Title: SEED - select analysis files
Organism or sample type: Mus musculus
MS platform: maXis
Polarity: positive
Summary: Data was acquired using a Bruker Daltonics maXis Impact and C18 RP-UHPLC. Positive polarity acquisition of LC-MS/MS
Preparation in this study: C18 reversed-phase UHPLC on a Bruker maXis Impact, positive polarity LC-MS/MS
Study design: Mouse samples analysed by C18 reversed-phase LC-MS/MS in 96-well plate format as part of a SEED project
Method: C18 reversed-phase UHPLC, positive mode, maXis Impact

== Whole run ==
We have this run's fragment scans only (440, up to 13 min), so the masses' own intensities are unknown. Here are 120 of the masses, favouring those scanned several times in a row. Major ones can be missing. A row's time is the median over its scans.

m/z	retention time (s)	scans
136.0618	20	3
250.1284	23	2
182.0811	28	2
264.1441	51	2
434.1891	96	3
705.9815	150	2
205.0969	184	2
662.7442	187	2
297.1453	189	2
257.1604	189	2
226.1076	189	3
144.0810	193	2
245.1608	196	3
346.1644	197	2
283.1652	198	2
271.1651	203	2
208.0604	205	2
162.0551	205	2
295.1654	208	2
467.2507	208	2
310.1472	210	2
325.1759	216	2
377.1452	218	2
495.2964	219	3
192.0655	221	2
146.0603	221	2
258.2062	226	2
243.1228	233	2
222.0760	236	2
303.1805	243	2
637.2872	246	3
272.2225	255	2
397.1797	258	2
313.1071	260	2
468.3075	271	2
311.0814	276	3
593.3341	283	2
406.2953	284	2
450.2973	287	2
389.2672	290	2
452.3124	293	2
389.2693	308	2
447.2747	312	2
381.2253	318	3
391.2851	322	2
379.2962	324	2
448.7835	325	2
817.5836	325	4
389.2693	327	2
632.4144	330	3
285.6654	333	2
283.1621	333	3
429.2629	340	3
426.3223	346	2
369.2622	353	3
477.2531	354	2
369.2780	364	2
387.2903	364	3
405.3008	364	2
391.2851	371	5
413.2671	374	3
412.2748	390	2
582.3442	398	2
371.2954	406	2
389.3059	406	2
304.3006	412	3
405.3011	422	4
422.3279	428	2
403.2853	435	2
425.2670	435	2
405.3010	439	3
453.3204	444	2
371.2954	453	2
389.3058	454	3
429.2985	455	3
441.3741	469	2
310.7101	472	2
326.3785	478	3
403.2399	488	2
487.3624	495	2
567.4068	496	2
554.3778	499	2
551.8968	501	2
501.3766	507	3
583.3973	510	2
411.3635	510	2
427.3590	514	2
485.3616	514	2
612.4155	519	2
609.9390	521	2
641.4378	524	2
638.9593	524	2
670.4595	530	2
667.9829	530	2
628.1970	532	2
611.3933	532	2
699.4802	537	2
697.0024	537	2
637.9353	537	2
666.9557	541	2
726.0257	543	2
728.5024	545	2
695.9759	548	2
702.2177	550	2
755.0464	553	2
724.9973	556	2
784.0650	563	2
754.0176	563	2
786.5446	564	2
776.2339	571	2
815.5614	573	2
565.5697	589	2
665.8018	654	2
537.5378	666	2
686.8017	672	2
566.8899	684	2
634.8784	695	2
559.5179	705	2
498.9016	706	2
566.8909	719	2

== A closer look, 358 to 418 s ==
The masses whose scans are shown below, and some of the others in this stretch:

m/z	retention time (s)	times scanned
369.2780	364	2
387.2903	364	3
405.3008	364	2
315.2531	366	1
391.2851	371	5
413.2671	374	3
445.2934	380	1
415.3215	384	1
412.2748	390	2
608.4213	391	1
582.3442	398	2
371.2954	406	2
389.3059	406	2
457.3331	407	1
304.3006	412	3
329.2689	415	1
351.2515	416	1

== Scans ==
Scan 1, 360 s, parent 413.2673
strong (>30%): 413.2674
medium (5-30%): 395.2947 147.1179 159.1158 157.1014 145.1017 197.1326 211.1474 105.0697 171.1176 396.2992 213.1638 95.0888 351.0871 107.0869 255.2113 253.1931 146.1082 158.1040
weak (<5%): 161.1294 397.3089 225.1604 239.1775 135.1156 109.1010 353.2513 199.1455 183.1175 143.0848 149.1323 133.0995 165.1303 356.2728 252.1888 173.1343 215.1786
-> Ion formula probably C24H38NaO4+. (p = 0.66).
Peaks:
- m/z 105.0697 C8H9+
- m/z 109.1010 C8H13+
- m/z 143.0848 C11H11+
- m/z 145.1017 C11H13+
- m/z 147.1179 C11H15+
- m/z 149.1323 C11H17+
- m/z 157.1014 C12H13+
- m/z 171.1176 C13H15+
- m/z 183.1175 C14H15+
- m/z 197.1326 C15H17+
- m/z 213.1638 C16H21+
- m/z 255.2113 C19H27+
- m/z 356.2728 C24H36O2+•

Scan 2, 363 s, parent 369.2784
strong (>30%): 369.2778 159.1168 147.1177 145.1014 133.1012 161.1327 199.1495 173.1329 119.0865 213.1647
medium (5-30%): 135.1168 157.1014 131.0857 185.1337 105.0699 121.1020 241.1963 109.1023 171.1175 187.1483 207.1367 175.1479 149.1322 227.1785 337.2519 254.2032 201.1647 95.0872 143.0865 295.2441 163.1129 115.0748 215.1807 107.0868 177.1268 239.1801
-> Composition C25H37O2+; not identified further. (p = 1.00).
Peaks:
- m/z 105.0699 C8H9+
- m/z 109.1023 C8H13+
- m/z 115.0748 C6H11O2+
- m/z 119.0865 C9H11+
- m/z 121.1020 C9H13+
- m/z 131.0857 C10H11+
- m/z 133.1012 C10H13+
- m/z 135.1168 C10H15+
- m/z 143.0865 C11H11+
- m/z 145.1014 C11H13+
- m/z 147.1177 C11H15+
- m/z 149.1322 C11H17+
- m/z 157.1014 C12H13+
- m/z 159.1168 C12H15+
- m/z 161.1327 C12H17+
- m/z 163.1129 C11H15O+
- m/z 171.1175 C13H15+
- m/z 173.1329 C13H17+
- m/z 175.1479 C13H19+
- m/z 177.1268 C12H17O+
- m/z 185.1337 C14H17+
- m/z 187.1483 C14H19+
- m/z 201.1647 C15H21+
- m/z 213.1647 C16H21+
- m/z 215.1807 C16H23+
- m/z 239.1801 C18H23+
- m/z 241.1963 C18H25+
- m/z 254.2032 C19H26+•
- m/z 337.2519 C24H33O+
- m/z 369.2778 C25H37O2+ precursor

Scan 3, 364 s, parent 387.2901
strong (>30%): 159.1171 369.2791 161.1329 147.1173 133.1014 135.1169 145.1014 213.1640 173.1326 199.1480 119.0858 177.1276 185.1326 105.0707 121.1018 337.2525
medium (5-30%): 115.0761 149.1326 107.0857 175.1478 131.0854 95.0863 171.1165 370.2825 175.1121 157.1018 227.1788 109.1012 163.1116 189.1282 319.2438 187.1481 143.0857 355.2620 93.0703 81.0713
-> [M+H-2H2O]+ of C25H42O5; probably COC(=O)CCC(C)C1CCC2C3C(O)C(O)C4CC(O)CCC4(C)C3CCC12C or a near isomer. (p = 0.84).
Peaks:
- m/z 93.0703 C7H9+
- m/z 95.0863 C7H11+
- m/z 105.0707 C8H9+
- m/z 107.0857 C8H11+
- m/z 109.1012 C8H13+
- m/z 115.0761 C6H11O2+
- m/z 119.0858 C9H11+
- m/z 121.1018 C9H13+
- m/z 131.0854 C10H11+
- m/z 133.1014 C10H13+
- m/z 135.1169 C10H15+
- m/z 143.0857 C11H11+
- m/z 145.1014 C11H13+
- m/z 147.1173 C11H15+
- m/z 149.1326 C11H17+
- m/z 157.1018 C12H13+
- m/z 159.1171 C12H15+
- m/z 161.1329 C12H17+
- m/z 163.1116 C11H15O+
- m/z 171.1165 C13H15+
- m/z 173.1326 C13H17+
- m/z 175.1121 C12H15O+
- m/z 175.1478 C13H19+
- m/z 177.1276 C12H17O+
- m/z 185.1326 C14H17+
- m/z 187.1481 C14H19+
- m/z 189.1282 C13H17O+
- m/z 199.1480 C15H19+
- m/z 213.1640 C16H21+
- m/z 319.2438 C24H31+
- m/z 337.2525 C24H33O+
- m/z 369.2791 C25H37O2+
Possible structures (probability):
- COC(=O)CCC(C)C1CCC2C3C(O)C(O)C4CC(O)CCC4(C)C3CCC12C as [M+H-2H2O]+: 0.23
- COC(=O)CCC(C)C1CCC2C3C(O)CC4(O)CC(O)CCC4(C)C3CCC12C as [M+H-2H2O]+: 0.08
- COC(=O)CCC(C)C1CCC2C3CC(=O)C4CC(O)CCC4(C)C3CCC12C as [M+H-H2O]+: 0.04
- none of these: 0.65

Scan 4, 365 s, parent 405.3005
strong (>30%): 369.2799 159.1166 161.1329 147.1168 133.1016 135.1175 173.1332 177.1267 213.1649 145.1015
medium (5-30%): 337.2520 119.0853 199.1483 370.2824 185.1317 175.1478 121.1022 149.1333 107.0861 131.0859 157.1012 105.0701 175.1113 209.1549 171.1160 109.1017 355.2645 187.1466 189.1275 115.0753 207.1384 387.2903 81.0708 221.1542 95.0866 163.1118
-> Elutes with scan 3, and the two masses fit one molecule, C25H42O5, as [M+H-2H2O]+ there and [M+H-H2O]+ here. So this ion is probably C25H41O4+.
Peaks:
- m/z 81.0708 C6H9+
- m/z 95.0866 C7H11+
- m/z 105.0701 C8H9+
- m/z 107.0861 C8H11+
- m/z 109.1017 C8H13+
- m/z 115.0753 C6H11O2+
- m/z 119.0853 C9H11+
- m/z 121.1022 C9H13+
- m/z 131.0859 C10H11+
- m/z 133.1016 C10H13+
- m/z 135.1175 C10H15+
- m/z 145.1015 C11H13+
- m/z 147.1168 C11H15+
- m/z 149.1333 C11H17+
- m/z 157.1012 C12H13+
- m/z 159.1166 C12H15+
- m/z 161.1329 C12H17+
- m/z 163.1118 C11H15O+
- m/z 173.1332 C13H17+
- m/z 175.1113 C12H15O+
- m/z 175.1478 C13H19+
- m/z 189.1275 C13H17O+
- m/z 199.1483 C15H19+
- m/z 207.1384 C13H19O2+
- m/z 209.1549 C13H21O2+
- m/z 213.1649 C16H21+
- m/z 221.1542 C14H21O2+
- m/z 337.2520 C24H33O+
- m/z 355.2645 C24H35O2+
- m/z 369.2799 C25H37O2+
- m/z 387.2903 C25H39O3+

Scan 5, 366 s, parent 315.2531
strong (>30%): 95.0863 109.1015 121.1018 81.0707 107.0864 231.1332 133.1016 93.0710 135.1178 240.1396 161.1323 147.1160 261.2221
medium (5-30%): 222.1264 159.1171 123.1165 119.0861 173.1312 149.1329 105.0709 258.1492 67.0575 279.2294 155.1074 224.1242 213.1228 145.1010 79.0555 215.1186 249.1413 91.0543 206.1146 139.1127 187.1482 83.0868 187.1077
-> C18H35O4+; most likely C18H34O4 as [M+H]+. No structure assigned. (p = 0.87).
Peaks:
- m/z 81.0707 C6H9+
- m/z 91.0543 C7H7+
- m/z 95.0863 C7H11+
- m/z 105.0709 C8H9+
- m/z 107.0864 C8H11+
- m/z 109.1015 C8H13+
- m/z 119.0861 C9H11+
- m/z 121.1018 C9H13+
- m/z 123.1165 C9H15+
- m/z 133.1016 C10H13+
- m/z 135.1178 C10H15+
- m/z 139.1127 C9H15O+
- m/z 145.1010 C11H13+
- m/z 149.1329 C11H17+
- m/z 155.1074 C9H15O2+
- m/z 159.1171 C12H15+
- m/z 161.1323 C12H17+
- m/z 261.2221 C18H29O+
Possible structures for C18H34O4 [M+H]+ (probability):
- 18-hydroxy-(9,10)-epoxy-octadecanoate, O=C(O)CCCCCCCC1OC1CCCCCCCCO: 0.11
- none of these: 0.89

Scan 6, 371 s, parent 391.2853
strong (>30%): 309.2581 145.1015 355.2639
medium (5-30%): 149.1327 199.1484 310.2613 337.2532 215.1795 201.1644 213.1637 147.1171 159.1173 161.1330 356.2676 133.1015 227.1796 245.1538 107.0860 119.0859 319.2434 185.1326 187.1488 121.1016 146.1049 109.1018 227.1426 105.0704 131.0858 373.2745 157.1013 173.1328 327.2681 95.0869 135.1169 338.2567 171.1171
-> Neutral formula C24H38O4 ([M+H]+); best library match 12-Ketolithocholic acid, SMILES CC(CCC(=O)O)C1CCC2C3CCC4CC(O)CCC4(C)C3CC(=O)C12C.
Peaks:
- m/z 105.0704 C8H9+
- m/z 107.0860 C8H11+
- m/z 109.1018 C8H13+
- m/z 119.0859 C9H11+
- m/z 121.1016 C9H13+
- m/z 131.0858 C10H11+
- m/z 133.1015 C10H13+
- m/z 135.1169 C10H15+
- m/z 145.1015 C11H13+
- m/z 147.1171 C11H15+
- m/z 149.1327 C11H17+
- m/z 157.1013 C12H13+
- m/z 159.1173 C12H15+
- m/z 161.1330 C12H17+
- m/z 171.1171 C13H15+
- m/z 173.1328 C13H17+
- m/z 185.1326 C14H17+
- m/z 187.1488 C14H19+
- m/z 199.1484 C15H19+
- m/z 201.1644 C15H21+
- m/z 213.1637 C16H21+
- m/z 215.1795 C16H23+
- m/z 227.1796 C17H23+
- m/z 245.1538 C16H21O2+
- m/z 309.2581 C23H33+
- m/z 319.2434 C24H31+
- m/z 327.2681 C23H35O+
- m/z 337.2532 C24H33O+
- m/z 355.2639 C24H35O2+
- m/z 373.2745 C24H37O3+

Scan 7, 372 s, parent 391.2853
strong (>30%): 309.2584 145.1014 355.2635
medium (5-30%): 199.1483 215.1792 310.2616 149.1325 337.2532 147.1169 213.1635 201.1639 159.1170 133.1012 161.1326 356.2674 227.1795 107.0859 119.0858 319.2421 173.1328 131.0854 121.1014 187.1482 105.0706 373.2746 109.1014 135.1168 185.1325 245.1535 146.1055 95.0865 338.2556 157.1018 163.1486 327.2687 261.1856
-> Neutral formula C24H38O4 ([M+H]+); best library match 12-Ketolithocholic acid, SMILES CC(CCC(=O)O)C1CCC2C3CCC4CC(O)CCC4(C)C3CC(=O)C12C.
Peaks:
- m/z 95.0865 C7H11+
- m/z 105.0706 C8H9+
- m/z 107.0859 C8H11+
- m/z 109.1014 C8H13+
- m/z 119.0858 C9H11+
- m/z 121.1014 C9H13+
- m/z 131.0854 C10H11+
- m/z 133.1012 C10H13+
- m/z 135.1168 C10H15+
- m/z 145.1014 C11H13+
- m/z 147.1169 C11H15+
- m/z 149.1325 C11H17+
- m/z 157.1018 C12H13+
- m/z 159.1170 C12H15+
- m/z 161.1326 C12H17+
- m/z 163.1486 C12H19+
- m/z 173.1328 C13H17+
- m/z 185.1325 C14H17+
- m/z 187.1482 C14H19+
- m/z 199.1483 C15H19+
- m/z 201.1639 C15H21+
- m/z 213.1635 C16H21+
- m/z 215.1792 C16H23+
- m/z 227.1795 C17H23+
- m/z 245.1535 C16H21O2+
- m/z 309.2584 C23H33+
- m/z 319.2421 C24H31+
- m/z 327.2687 C23H35O+
- m/z 337.2532 C24H33O+
- m/z 355.2635 C24H35O2+
- m/z 373.2746 C24H37O3+

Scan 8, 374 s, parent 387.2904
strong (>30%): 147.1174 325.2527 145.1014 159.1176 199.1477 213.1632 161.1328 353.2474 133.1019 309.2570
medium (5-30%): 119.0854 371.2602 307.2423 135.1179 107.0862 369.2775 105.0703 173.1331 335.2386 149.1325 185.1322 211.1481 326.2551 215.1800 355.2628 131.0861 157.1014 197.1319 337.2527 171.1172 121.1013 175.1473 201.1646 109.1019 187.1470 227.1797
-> Composition C25H39O3+; not identified further. (p = 1.00). Likely class: Steroids and steroid derivatives.
Peaks:
- m/z 105.0703 C8H9+
- m/z 107.0862 C8H11+
- m/z 109.1019 C8H13+
- m/z 119.0854 C9H11+
- m/z 121.1013 C9H13+
- m/z 131.0861 C10H11+
- m/z 133.1019 C10H13+
- m/z 135.1179 C10H15+
- m/z 145.1014 C11H13+
- m/z 147.1174 C11H15+
- m/z 149.1325 C11H17+
- m/z 157.1014 C12H13+
- m/z 159.1176 C12H15+
- m/z 161.1328 C12H17+
- m/z 171.1172 C13H15+
- m/z 173.1331 C13H17+
- m/z 185.1322 C14H17+
- m/z 197.1319 C15H17+
- m/z 199.1477 C15H19+
- m/z 201.1646 C15H21+
- m/z 211.1481 C16H19+
- m/z 213.1632 C16H21+
- m/z 215.1800 C16H23+
- m/z 227.1797 C17H23+
- m/z 307.2423 C23H31+
- m/z 309.2570 C23H33+
- m/z 325.2527 C23H33O+
- m/z 335.2386 C24H31O+
- m/z 337.2527 C24H33O+
- m/z 353.2474 C24H33O2+
- m/z 355.2628 C24H35O2+
- m/z 371.2602 C24H35O3+

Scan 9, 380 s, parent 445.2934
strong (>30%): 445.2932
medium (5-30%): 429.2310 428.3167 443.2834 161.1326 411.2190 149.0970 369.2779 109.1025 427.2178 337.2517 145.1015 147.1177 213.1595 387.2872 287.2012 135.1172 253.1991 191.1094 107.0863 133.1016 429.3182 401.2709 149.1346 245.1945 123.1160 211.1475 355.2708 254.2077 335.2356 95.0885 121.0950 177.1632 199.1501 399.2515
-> Ion formula probably C25H42NaO5+. Another ion of the same compound would help confirm this.

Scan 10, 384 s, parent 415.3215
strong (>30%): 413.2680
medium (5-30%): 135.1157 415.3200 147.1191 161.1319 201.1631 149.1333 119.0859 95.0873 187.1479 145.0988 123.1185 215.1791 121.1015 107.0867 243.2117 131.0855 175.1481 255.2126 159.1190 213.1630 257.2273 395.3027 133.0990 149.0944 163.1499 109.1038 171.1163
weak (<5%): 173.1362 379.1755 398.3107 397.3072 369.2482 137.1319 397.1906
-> Composition C27H43O3+; not identified further. A better scan would help confirm this. Much of the strong signal is not assigned to this ion.

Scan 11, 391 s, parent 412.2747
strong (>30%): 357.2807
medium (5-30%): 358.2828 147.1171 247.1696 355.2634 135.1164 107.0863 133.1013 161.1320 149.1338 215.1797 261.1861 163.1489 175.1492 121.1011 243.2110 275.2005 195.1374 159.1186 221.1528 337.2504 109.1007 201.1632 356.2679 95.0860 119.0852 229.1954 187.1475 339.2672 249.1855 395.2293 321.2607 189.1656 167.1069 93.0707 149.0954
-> Fragments with one fitting formula: 163.1489 C12H19+, 147.1171 C11H15+, 133.1013 C10H13+, 121.1011 C9H13+, 119.0852 C9H11+, 107.0863 C8H11+, 95.0860 C7H11+, 93.0707 C7H9+. Formula: undetermined. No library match.

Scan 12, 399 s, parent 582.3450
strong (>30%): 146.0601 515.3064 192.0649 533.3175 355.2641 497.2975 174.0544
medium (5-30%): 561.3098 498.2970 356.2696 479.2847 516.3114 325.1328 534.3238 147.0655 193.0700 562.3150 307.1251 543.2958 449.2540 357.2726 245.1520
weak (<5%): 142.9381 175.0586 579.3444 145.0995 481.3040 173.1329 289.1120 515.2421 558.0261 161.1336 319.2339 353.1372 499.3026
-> C34H48NO7+; most likely C34H47NO7 as [M+H]+. No structure assigned. (p = 0.93).
Peaks:
- m/z 146.0601 C9H8NO+
- m/z 173.1329 C13H17+
- m/z 174.0544 C10H8NO2+
- m/z 192.0649 C10H10NO3+
- m/z 325.1328 C19H19NO4+•
- m/z 355.2641 C24H35O2+
- m/z 449.2540 C25H37O7+
- m/z 498.2970 C30H42O6+•
Possible structures for C34H47NO7 [M+H]+ (probability):
- CC(CCC(=O)O)C1CCC2C3C(O)CC4CC(OC(=O)CC5C(=O)Nc6ccccc65)CCC4(C)C3CC(O)C12C (in silico): 0.22
- none of these: 0.78

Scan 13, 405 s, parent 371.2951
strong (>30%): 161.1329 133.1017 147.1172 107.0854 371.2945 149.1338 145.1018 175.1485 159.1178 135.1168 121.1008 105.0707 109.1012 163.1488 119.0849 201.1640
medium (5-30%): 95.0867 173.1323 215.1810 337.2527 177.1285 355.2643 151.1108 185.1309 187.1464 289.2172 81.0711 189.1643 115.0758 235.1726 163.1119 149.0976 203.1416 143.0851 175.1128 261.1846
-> Composition C25H39O2+; not identified further. (p = 1.00). Likely class: Steroids and steroid derivatives.
Peaks:
- m/z 95.0867 C7H11+
- m/z 105.0707 C8H9+
- m/z 107.0854 C8H11+
- m/z 109.1012 C8H13+
- m/z 115.0758 C6H11O2+
- m/z 119.0849 C9H11+
- m/z 121.1008 C9H13+
- m/z 133.1017 C10H13+
- m/z 135.1168 C10H15+
- m/z 143.0851 C11H11+
- m/z 145.1018 C11H13+
- m/z 147.1172 C11H15+
- m/z 159.1178 C12H15+
- m/z 161.1329 C12H17+
- m/z 163.1119 C11H15O+
- m/z 163.1488 C12H19+
- m/z 173.1323 C13H17+
- m/z 175.1128 C12H15O+
- m/z 175.1485 C13H19+
- m/z 177.1285 C12H17O+
- m/z 189.1643 C14H21+
- m/z 201.1640 C15H21+
- m/z 261.1846 C17H25O2+
- m/z 289.2172 C19H29O2+
- m/z 337.2527 C24H33O+
- m/z 355.2643 C24H35O2+
- m/z 371.2945 C25H39O2+ precursor

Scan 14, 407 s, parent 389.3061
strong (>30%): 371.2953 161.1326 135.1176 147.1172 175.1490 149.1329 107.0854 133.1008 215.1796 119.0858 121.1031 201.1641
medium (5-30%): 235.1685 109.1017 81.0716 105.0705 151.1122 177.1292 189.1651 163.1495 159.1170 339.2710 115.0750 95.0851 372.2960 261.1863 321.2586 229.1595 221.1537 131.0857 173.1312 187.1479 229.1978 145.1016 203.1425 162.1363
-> Composition C25H41O3+; not identified further. (p = 1.00).
Peaks:
- m/z 95.0851 C7H11+
- m/z 105.0705 C8H9+
- m/z 107.0854 C8H11+
- m/z 109.1017 C8H13+
- m/z 115.0750 C6H11O2+
- m/z 119.0858 C9H11+
- m/z 131.0857 C10H11+
- m/z 133.1008 C10H13+
- m/z 135.1176 C10H15+
- m/z 145.1016 C11H13+
- m/z 147.1172 C11H15+
- m/z 149.1329 C11H17+
- m/z 151.1122 C10H15O+
- m/z 159.1170 C12H15+
- m/z 161.1326 C12H17+
- m/z 175.1490 C13H19+
- m/z 187.1479 C14H19+
- m/z 189.1651 C14H21+
- m/z 201.1641 C15H21+
- m/z 203.1425 C14H19O+
- m/z 215.1796 C16H23+
- m/z 221.1537 C14H21O2+
- m/z 229.1595 C16H21O+
- m/z 261.1863 C17H25O2+
- m/z 321.2586 C24H33+
- m/z 371.2953 C25H39O2+
Possible structures for C25H42O4 [M+H-H2O]+ (probability):
- Methyl Deoxycholate, COC(=O)CCC(C)C1CCC2C3CCC4CC(O)CCC4(C)C3CC(O)C12C: 0.23
- COC1CCC2(C)C(CCC3C2CC(O)C2(C)C(C(C)CCC(=O)O)CCC32)C1: 0.03
- none of these: 0.74

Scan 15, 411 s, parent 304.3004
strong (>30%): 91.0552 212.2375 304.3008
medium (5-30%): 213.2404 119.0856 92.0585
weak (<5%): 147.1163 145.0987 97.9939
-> [M]+ of C21H38N: Benzododecinium, CCCCCCCCCCCC[N+](C)(C)Cc1ccccc1, or an isomer much like it. (p = 0.95).
Peaks:
- m/z 91.0552 C7H7+
- m/z 119.0856 C9H11+
- m/z 147.1163 C11H15+
- m/z 212.2375 C14H30N+
- m/z 304.3008 C21H38N+ precursor

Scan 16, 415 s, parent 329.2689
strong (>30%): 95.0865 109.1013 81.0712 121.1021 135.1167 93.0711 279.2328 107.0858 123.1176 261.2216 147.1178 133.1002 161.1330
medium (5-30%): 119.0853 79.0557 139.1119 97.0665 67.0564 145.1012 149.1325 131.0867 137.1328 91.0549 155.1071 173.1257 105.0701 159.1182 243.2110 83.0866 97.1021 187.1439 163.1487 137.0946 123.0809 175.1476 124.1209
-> Tentatively the lipid FA 18:1;O2 methyl ester (C19H36O4, [M+H]+). (p = 0.60).
Peaks:
- m/z 83.0866 C6H11+
- m/z 91.0549 C7H7+
- m/z 95.0865 C7H11+
- m/z 97.1021 C7H13+
- m/z 105.0701 C8H9+
- m/z 107.0858 C8H11+
- m/z 109.1013 C8H13+
- m/z 119.0853 C9H11+
- m/z 121.1021 C9H13+
- m/z 123.0809 C8H11O+
- m/z 123.1176 C9H15+
- m/z 131.0867 C10H11+
- m/z 135.1167 C10H15+
- m/z 137.1328 C10H17+
- m/z 139.1119 C9H15O+
- m/z 145.1012 C11H13+
- m/z 147.1178 C11H15+
- m/z 149.1325 C11H17+
- m/z 155.1071 C9H15O2+
- m/z 161.1330 C12H17+
- m/z 163.1487 C12H19+
- m/z 175.1476 C13H19+
- m/z 243.2110 C18H27+
- m/z 261.2216 C18H29O+
- m/z 279.2328 C18H31O2+

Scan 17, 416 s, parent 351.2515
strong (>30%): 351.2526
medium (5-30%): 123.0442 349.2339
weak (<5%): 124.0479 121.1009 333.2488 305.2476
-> Elutes with scan 16, and the two masses fit one molecule, C19H36O4, as [M+H]+ there and [M+Na]+ here. Tentatively the lipid FA 18:1;O2 methyl ester (C19H36O4, [M+Na]+). Another ion of the same compound would help confirm this. (p = 0.56).
Peaks:
- m/z 121.1009 C9H13+
- m/z 123.0442 C7H7O2+
- m/z 351.2526 C19H36NaO4+ precursor

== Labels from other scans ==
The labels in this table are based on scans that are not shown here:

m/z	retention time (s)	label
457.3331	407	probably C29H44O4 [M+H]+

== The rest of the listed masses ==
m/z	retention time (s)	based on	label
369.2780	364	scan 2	C25H37O2+
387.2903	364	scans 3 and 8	likely COC(=O)CCC(C)C1CCC2C3C(O)C(O)C4CC(O)CCC4(C)C3CCC12C or an isomer, C25H42O5 [M+H-2H2O]+
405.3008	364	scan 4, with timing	probably [M+H-H2O]+ of the molecule that gives 387.2903 (C25H42O5)
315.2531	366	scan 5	probably C18H34O4 [M+H]+
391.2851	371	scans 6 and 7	putatively 12-Ketolithocholic acid, C24H38O4 [M+H]+
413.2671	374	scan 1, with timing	probably [M+Na]+ of the molecule that gives 391.2851 (putatively 12-Ketolithocholic acid)
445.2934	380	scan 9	tentatively C25H42NaO5+
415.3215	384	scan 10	probably C27H43O3+ (the spectrum may be mixed)
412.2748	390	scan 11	unlabelled
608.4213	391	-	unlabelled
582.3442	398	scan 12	probably C34H47NO7 [M+H]+
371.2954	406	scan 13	C25H39O2+
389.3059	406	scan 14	C25H41O3+
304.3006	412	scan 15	Benzododecinium or an isomer, C21H38N [M]+, usually a lab contaminant
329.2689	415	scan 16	tentatively FA 18:1;O2 methyl ester, C19H36O4 [M+H]+
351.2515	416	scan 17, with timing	probably [M+Na]+ of the molecule that gives 329.2689 (tentatively FA 18:1;O2 methyl ester)

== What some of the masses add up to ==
- At 364 s, 2 masses probably come from one molecule, likely COC(=O)CCC(C)C1CCC2C3C(O)C(O)C4CC(O)CCC4(C)C3CCC12C or an isomer (C25H42O5): 387.2903 [M+H-2H2O]+ and 405.3008 [M+H-H2O]+.
- At 371 s, 2 masses probably come from one molecule, putatively 12-Ketolithocholic acid (C24H38O4): 391.2851 [M+H]+ and 413.2671 [M+Na]+.
- At 415 s, 2 masses probably come from one molecule, tentatively FA 18:1;O2 methyl ester (C19H36O4): 329.2689 [M+H]+ and 351.2515 [M+Na]+.